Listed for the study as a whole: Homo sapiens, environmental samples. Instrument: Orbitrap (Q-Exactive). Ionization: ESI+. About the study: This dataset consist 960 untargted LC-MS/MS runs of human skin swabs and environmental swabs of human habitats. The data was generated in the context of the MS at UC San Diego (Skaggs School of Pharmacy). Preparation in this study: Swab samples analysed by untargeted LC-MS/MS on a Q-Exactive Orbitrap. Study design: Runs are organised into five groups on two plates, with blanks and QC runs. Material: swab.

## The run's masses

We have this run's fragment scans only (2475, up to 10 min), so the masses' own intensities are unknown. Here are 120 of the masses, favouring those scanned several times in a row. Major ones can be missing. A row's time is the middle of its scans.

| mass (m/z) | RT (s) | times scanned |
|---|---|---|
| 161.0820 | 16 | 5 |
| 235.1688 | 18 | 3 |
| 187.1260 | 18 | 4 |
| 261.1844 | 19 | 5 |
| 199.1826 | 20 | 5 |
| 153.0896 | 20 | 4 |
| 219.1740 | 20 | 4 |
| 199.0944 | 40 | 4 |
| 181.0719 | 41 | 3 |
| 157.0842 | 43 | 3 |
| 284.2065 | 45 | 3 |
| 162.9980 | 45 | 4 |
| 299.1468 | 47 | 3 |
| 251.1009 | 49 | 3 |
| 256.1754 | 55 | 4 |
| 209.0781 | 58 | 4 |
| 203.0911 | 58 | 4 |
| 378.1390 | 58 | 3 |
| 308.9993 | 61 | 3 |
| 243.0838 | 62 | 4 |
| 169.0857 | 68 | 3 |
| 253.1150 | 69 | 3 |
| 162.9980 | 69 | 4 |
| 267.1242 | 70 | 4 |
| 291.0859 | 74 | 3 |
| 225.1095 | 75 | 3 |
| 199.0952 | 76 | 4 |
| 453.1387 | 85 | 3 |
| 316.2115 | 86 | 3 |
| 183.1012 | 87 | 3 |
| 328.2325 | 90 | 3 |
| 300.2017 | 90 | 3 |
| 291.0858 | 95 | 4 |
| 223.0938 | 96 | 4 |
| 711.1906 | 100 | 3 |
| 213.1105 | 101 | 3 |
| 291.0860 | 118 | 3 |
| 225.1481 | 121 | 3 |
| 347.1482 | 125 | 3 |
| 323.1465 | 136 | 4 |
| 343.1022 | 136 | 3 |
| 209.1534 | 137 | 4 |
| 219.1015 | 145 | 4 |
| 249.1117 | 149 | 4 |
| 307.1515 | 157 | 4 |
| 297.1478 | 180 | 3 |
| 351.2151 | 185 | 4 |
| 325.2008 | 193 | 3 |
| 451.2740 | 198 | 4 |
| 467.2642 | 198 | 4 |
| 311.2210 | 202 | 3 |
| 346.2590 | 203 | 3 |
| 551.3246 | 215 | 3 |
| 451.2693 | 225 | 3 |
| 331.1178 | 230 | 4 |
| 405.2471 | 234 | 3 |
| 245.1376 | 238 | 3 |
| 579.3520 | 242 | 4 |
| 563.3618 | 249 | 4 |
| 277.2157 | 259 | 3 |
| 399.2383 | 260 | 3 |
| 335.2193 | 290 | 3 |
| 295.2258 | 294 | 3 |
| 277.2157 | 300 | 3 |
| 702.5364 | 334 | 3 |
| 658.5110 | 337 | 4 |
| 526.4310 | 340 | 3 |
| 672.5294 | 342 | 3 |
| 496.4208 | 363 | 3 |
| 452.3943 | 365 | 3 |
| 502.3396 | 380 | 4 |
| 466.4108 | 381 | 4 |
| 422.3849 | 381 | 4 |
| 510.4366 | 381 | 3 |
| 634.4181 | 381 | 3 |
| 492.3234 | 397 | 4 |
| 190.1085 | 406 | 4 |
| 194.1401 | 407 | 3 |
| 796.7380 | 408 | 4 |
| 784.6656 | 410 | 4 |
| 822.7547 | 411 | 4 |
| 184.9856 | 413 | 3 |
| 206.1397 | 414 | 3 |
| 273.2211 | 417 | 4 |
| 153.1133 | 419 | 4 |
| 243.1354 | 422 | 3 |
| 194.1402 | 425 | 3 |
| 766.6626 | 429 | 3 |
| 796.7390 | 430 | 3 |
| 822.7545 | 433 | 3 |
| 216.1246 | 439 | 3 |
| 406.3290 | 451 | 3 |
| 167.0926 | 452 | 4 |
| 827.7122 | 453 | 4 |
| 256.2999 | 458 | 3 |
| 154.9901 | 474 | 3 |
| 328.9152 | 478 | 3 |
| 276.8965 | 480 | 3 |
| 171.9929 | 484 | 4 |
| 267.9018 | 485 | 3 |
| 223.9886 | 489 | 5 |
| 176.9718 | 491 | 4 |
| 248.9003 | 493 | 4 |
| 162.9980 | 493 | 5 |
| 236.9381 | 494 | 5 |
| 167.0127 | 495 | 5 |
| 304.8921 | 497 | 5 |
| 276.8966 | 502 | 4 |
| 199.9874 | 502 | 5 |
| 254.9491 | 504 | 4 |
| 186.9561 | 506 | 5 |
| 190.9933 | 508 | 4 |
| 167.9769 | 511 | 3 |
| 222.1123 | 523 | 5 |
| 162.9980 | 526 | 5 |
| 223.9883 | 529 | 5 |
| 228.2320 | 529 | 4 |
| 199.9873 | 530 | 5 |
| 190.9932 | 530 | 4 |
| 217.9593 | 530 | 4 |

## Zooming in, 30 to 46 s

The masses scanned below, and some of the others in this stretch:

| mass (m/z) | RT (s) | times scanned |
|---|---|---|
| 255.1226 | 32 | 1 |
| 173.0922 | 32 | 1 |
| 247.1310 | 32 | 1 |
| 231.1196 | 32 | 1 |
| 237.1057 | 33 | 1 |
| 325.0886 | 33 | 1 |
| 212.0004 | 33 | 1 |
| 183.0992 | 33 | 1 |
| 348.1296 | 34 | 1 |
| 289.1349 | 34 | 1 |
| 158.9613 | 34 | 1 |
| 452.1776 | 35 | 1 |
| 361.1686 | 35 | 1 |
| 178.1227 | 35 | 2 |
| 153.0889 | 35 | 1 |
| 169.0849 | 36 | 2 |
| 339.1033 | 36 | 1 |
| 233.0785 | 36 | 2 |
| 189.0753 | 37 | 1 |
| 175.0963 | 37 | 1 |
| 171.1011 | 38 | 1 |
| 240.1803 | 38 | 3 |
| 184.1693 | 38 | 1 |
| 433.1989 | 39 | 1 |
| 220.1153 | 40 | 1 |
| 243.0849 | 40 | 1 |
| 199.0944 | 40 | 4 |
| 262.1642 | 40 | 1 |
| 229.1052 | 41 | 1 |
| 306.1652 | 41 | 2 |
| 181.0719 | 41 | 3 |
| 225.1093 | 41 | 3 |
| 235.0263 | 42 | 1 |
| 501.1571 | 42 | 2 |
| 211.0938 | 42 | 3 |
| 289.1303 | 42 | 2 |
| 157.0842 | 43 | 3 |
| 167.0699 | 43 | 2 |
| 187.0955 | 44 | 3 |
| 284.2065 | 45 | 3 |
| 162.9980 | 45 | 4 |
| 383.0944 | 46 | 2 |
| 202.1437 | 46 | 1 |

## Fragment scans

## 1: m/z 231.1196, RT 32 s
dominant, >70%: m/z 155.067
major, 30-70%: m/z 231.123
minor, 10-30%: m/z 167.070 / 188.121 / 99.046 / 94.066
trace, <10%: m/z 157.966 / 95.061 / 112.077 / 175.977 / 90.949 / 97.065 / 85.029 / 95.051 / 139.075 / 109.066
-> No formula scored well. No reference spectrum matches.

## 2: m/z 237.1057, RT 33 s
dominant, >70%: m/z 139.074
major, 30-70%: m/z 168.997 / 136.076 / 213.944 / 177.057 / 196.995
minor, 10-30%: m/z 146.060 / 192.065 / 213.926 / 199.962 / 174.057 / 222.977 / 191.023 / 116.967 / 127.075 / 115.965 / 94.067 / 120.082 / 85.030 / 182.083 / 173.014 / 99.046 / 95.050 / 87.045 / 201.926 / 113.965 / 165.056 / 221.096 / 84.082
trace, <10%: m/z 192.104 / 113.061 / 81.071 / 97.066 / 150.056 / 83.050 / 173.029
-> Tentative composition C7H14N6NaO2+. This ion alone may not settle the call. Some main peaks are unassigned, so the spectrum may be mixed.

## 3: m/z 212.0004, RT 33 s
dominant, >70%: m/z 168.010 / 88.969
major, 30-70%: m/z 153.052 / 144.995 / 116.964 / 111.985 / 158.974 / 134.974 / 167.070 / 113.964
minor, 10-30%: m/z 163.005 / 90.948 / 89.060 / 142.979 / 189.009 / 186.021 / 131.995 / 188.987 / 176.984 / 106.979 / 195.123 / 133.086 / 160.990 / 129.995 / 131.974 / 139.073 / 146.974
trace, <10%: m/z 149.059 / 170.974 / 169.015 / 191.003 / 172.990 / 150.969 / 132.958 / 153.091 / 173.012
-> Reads as iron adduct ion (FeC7H10NO3+).

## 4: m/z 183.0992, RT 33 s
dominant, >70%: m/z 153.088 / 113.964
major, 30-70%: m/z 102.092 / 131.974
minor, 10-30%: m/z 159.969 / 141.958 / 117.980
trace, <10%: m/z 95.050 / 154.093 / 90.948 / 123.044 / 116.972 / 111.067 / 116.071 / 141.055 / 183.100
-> Likely formula C6H10N6O ([M+H]+, ion C6H11N6O+). Some main peaks are unassigned, so the spectrum may be mixed.

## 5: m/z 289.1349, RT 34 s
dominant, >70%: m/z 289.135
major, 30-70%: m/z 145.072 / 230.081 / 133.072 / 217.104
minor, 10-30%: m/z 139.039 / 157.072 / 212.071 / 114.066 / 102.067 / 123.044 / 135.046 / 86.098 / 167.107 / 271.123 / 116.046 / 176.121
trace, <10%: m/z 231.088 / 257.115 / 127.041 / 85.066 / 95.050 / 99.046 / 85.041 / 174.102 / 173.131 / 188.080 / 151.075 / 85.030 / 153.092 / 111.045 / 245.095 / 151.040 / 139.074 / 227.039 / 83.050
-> Tentative composition C8H17N8O4+. A better scan would help confirm this.
Peak assignments: 289.135 precursor; 217.104 C6H13N6O3+ loss of C2H4N2O; 157.072 C5H9N4O2+; 145.072 C4H9N4O2+; 116.046 C3H6N3O2+; 114.066 C4H8N3O+; 102.067 C3H8N3O+

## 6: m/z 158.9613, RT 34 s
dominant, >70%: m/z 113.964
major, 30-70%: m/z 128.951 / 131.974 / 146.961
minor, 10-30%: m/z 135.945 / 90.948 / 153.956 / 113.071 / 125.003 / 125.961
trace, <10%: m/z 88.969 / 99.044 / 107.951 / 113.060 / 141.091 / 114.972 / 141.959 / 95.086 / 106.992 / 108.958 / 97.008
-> Likely salt cluster ion.

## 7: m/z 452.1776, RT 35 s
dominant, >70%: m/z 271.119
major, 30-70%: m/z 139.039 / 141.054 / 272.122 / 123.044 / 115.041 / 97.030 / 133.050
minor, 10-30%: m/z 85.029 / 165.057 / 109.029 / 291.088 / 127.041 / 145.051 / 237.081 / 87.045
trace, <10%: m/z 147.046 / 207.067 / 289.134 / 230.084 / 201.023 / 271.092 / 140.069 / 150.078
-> Tentative composition C18H30NO12+.
Peak assignments: 291.088 C15H15O6+; 271.119 C13H19O6+; 165.057 C12H7N+•; 141.054 C7H9O3+; 139.039 C7H7O3+; 133.050 C5H9O4+; 123.044 C7H7O2+; 109.029 C6H5O2+; 85.029 C4H5O2+

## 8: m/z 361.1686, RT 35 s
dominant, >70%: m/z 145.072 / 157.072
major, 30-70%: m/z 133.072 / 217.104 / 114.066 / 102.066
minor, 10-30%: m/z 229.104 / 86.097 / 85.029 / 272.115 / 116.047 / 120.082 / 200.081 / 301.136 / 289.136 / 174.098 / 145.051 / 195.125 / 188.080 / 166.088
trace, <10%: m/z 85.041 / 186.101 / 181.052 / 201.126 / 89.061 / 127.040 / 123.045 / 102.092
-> Fragments with one fitting formula: 127.040 C6H7O3+, 123.045 C7H7O2+, 114.066 C4H8N3O+, 86.097 C5H12N+, 85.029 C4H5O2+. Ranked ion formulas (unconfirmed): C18H25N4O2S+, score 0.14. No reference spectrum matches.

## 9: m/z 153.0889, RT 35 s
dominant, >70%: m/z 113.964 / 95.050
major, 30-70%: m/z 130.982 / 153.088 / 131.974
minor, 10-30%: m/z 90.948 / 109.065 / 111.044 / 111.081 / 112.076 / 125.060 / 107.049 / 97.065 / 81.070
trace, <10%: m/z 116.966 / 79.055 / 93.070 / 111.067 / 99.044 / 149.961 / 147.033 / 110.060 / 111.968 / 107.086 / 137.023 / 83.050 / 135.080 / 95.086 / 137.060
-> Fragments with one fitting formula: 112.076 C6H10NO+, 111.081 C7H11O+, 110.060 C6H8NO+, 109.065 C7H9O+, 107.049 C7H7O+, 97.065 C6H9O+, 95.050 C6H7O+, 83.050 C5H7O+, 81.070 C6H9+, 79.055 C6H7+. No formula scored well. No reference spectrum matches.

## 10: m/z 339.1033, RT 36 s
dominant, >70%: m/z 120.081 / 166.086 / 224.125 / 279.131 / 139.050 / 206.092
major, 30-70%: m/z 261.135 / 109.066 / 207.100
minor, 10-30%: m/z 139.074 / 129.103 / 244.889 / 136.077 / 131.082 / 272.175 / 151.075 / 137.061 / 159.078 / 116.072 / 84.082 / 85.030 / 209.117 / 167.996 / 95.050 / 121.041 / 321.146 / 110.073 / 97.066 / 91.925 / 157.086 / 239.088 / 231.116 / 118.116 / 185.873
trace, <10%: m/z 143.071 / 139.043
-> Fragments with one fitting formula: 157.086 C8H13O3+, 143.071 C7H11O3+, 139.050 C6H7N2O2+, 120.081 C8H10N+. No formula scored well. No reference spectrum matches.

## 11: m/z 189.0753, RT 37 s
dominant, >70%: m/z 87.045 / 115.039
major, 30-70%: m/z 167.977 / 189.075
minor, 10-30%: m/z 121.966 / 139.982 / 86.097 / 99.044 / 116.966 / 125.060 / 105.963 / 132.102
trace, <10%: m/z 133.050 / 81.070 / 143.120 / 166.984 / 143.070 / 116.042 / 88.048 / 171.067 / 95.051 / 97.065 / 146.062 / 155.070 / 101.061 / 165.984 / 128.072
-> Neutral losses: CH2O2 + H2O to 125.060. Fragments with one fitting formula: 125.060 C7H9O2+, 115.039 C5H7O3+, 99.044 C5H7O2+, 97.065 C6H9O+, 87.045 C4H7O2+, 81.070 C6H9+. No formula scored well. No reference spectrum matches.

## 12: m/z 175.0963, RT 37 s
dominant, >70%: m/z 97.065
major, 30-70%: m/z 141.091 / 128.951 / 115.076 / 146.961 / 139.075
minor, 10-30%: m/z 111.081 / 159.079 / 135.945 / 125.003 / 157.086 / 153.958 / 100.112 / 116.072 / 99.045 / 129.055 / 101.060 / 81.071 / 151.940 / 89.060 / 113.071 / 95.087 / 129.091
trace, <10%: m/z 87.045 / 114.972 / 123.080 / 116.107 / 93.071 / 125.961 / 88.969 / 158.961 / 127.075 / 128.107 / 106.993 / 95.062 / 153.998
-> Likely formula C8H14O4 ([M+H]+, ion C8H15O4+).

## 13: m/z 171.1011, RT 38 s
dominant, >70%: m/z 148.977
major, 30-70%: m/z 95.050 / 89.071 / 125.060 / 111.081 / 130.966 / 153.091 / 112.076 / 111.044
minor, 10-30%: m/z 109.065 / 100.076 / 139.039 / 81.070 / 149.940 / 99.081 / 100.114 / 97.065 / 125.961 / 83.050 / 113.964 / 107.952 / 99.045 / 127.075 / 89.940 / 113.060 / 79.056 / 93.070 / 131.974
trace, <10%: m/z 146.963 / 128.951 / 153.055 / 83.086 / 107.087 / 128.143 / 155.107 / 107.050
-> Composition C9H15O3+; not identified further. A better scan would help confirm this.

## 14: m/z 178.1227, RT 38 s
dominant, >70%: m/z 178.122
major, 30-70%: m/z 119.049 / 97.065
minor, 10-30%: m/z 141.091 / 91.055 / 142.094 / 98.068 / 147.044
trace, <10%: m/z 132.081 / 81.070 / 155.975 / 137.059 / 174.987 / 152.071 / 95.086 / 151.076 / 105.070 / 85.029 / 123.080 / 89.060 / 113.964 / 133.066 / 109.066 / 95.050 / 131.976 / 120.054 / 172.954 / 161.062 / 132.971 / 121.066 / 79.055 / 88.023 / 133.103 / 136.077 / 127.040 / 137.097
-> Tentative composition C11H16NO+.
Peak assignments: 178.122 precursor; 137.097 C9H13O+ loss of C2H3N; 132.081 C9H10N+ loss of C2H6O; 119.049 C8H7O+ loss of C3H9N; 105.070 C8H9+ loss of C3H7NO; 97.065 C6H9O+ loss of C5H7N; 95.086 C7H11+ loss of C4H5NO; 91.055 C7H7+ loss of C4H9NO; 81.070 C6H9+ loss of C5H7NO

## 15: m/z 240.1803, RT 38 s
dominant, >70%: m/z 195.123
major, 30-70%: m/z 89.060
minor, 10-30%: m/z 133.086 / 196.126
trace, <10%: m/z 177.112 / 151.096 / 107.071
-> Likely 3,6,9,12-Tetraoxatetradecan-1-ol, CCOCCOCCOCCOCCO (C10H22O5, [M+NH4]+).
Peak assignments: 195.123 C8H19O5+ loss of C2H7N; 177.112 C8H17O4+; 151.096 C6H15O4+ (piece *OCCOCCOCCO); 107.071 C4H11O3+ (piece *OCCOCCO); 89.060 C4H9O2+
Chance of each structure for C10H22O5 [M+NH4]+: 73% 3,6,9,12-Tetraoxatetradecan-1-ol, CCOCCOCCOCCOCCO; 27% other

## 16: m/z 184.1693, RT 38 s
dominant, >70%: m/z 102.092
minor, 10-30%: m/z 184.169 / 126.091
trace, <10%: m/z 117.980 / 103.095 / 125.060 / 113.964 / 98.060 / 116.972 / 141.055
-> Likely formula C11H21NO ([M+H]+, ion C11H22NO+).
Peak assignments: 184.169 precursor; 126.091 C7H12NO+ loss of C4H10; 102.092 C5H12NO+ loss of C6H10; 98.060 C5H8NO+ loss of C6H14

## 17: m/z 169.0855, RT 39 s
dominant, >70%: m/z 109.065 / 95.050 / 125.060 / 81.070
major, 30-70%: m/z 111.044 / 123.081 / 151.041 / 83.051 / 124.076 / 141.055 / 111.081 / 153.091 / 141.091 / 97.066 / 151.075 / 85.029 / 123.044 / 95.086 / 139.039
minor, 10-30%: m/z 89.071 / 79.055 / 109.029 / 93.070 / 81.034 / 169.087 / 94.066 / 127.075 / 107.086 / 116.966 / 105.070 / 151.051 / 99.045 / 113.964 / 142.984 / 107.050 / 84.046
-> Likely formula C9H12O3 ([M+H]+, ion C9H13O3+).
Peak assignments: 169.087 precursor; 151.075 C9H11O2+ loss of H2O; 141.091 C8H13O2+ loss of CO; 141.055 C7H9O3+ loss of C2H4; 139.039 C7H7O3+ loss of C2H6; 127.075 C7H11O2+ loss of C2H2O; 125.060 C7H9O2+ loss of C2H4O; 123.044 C7H7O2+ loss of C2H6O; 111.081 C7H11O+ loss of C2H2O2; 111.044 C6H7O2+ loss of C3H6O; 109.065 C7H9O+ loss of C2H4O2; 109.029 C6H5O2+ loss of C3H8O; 107.086 C8H11+ loss of CH2O3; 107.050 C7H7O+ loss of C2H6O2; 105.070 C8H9+ loss of CH2O2 + H2O; 99.045 C5H7O2+ loss of C4H6O; 95.086 C7H11+ loss of C2H2O3; 95.050 C6H7O+ loss of C3H6O2; 93.070 C7H9+ loss of C2H4O3; 85.029 C4H5O2+ loss of C5H8O; 81.070 C6H9+ loss of C3H4O3; 81.034 C5H5O+ loss of C4H8O2; 79.055 C6H7+ loss of C3H6O3

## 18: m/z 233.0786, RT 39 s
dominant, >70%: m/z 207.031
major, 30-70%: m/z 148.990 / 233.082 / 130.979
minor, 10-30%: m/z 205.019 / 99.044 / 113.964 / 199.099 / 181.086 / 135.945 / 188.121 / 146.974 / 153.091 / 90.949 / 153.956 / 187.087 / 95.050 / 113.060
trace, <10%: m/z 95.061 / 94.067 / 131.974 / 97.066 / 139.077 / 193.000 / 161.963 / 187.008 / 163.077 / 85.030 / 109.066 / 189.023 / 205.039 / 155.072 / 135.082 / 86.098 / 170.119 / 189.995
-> Tentative composition C11H14NaO4+. A better scan would help confirm this. Some main peaks are unassigned, so the spectrum may be mixed.

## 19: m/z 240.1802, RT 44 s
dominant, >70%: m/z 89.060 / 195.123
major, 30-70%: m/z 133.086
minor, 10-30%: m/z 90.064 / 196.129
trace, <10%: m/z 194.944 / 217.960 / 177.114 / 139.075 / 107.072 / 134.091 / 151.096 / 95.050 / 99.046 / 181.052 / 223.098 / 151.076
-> Likely 3,6,9,12-Tetraoxatetradecan-1-ol, CCOCCOCCOCCOCCO (C10H22O5, [M+NH4]+). Likely class: Organooxygen compounds. A better scan would help confirm this.
Peak assignments: 195.123 C8H19O5+ loss of C2H7N; 151.096 C6H15O4+ (piece *OCCOCCOCCO); 95.050 C6H7O+; 89.060 C4H9O2+
Chance of each structure for C10H22O5 [M+NH4]+: 72% 3,6,9,12-Tetraoxatetradecan-1-ol, CCOCCOCCOCCOCCO; 28% other

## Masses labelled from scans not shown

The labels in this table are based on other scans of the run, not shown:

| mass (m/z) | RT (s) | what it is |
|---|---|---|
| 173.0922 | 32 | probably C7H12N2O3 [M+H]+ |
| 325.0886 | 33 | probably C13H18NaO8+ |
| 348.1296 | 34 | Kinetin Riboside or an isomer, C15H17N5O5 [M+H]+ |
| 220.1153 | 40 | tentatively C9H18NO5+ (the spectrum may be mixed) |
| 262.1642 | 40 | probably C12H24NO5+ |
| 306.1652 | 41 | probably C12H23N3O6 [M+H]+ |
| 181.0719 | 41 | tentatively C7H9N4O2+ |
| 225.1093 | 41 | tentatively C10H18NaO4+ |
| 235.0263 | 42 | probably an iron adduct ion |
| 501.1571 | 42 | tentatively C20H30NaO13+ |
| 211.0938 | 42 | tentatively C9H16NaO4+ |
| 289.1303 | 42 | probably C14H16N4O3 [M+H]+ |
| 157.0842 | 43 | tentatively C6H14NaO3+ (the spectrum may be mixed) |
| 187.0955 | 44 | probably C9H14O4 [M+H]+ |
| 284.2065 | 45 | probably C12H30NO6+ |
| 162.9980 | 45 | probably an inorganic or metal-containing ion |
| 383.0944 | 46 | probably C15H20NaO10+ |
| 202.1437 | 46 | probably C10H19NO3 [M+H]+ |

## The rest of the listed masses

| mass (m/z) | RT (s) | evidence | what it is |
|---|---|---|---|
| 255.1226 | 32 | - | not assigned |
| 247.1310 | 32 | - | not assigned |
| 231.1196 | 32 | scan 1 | not assigned |
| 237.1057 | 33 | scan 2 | tentatively C7H14N6NaO2+ (the spectrum may be mixed) |
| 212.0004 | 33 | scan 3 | probably an iron adduct ion |
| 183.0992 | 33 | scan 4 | probably C6H10N6O [M+H]+ (the spectrum may be mixed) |
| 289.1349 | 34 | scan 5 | tentatively C8H17N8O4+ |
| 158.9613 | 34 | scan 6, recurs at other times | probably a salt cluster ion (perhaps background, or a peak's tail) |
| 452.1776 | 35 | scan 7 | tentatively C18H30NO12+ |
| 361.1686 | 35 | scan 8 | not assigned |
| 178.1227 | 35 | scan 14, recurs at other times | tentatively C11H16NO+ (perhaps background, or a peak's tail) |
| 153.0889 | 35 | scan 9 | not assigned |
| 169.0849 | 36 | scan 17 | probably C9H12O3 [M+H]+ |
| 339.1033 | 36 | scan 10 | not assigned |
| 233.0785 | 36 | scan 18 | tentatively C11H14NaO4+ (the spectrum may be mixed) |
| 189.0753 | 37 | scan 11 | not assigned |
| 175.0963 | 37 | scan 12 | probably C8H14O4 [M+H]+ |
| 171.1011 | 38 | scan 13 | probably C9H15O3+ |
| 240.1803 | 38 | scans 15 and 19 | likely 3,6,9,12-Tetraoxatetradecan-1-ol, C10H22O5 [M+NH4]+, usually a lab contaminant |
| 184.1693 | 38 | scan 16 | probably C11H21NO [M+H]+ |
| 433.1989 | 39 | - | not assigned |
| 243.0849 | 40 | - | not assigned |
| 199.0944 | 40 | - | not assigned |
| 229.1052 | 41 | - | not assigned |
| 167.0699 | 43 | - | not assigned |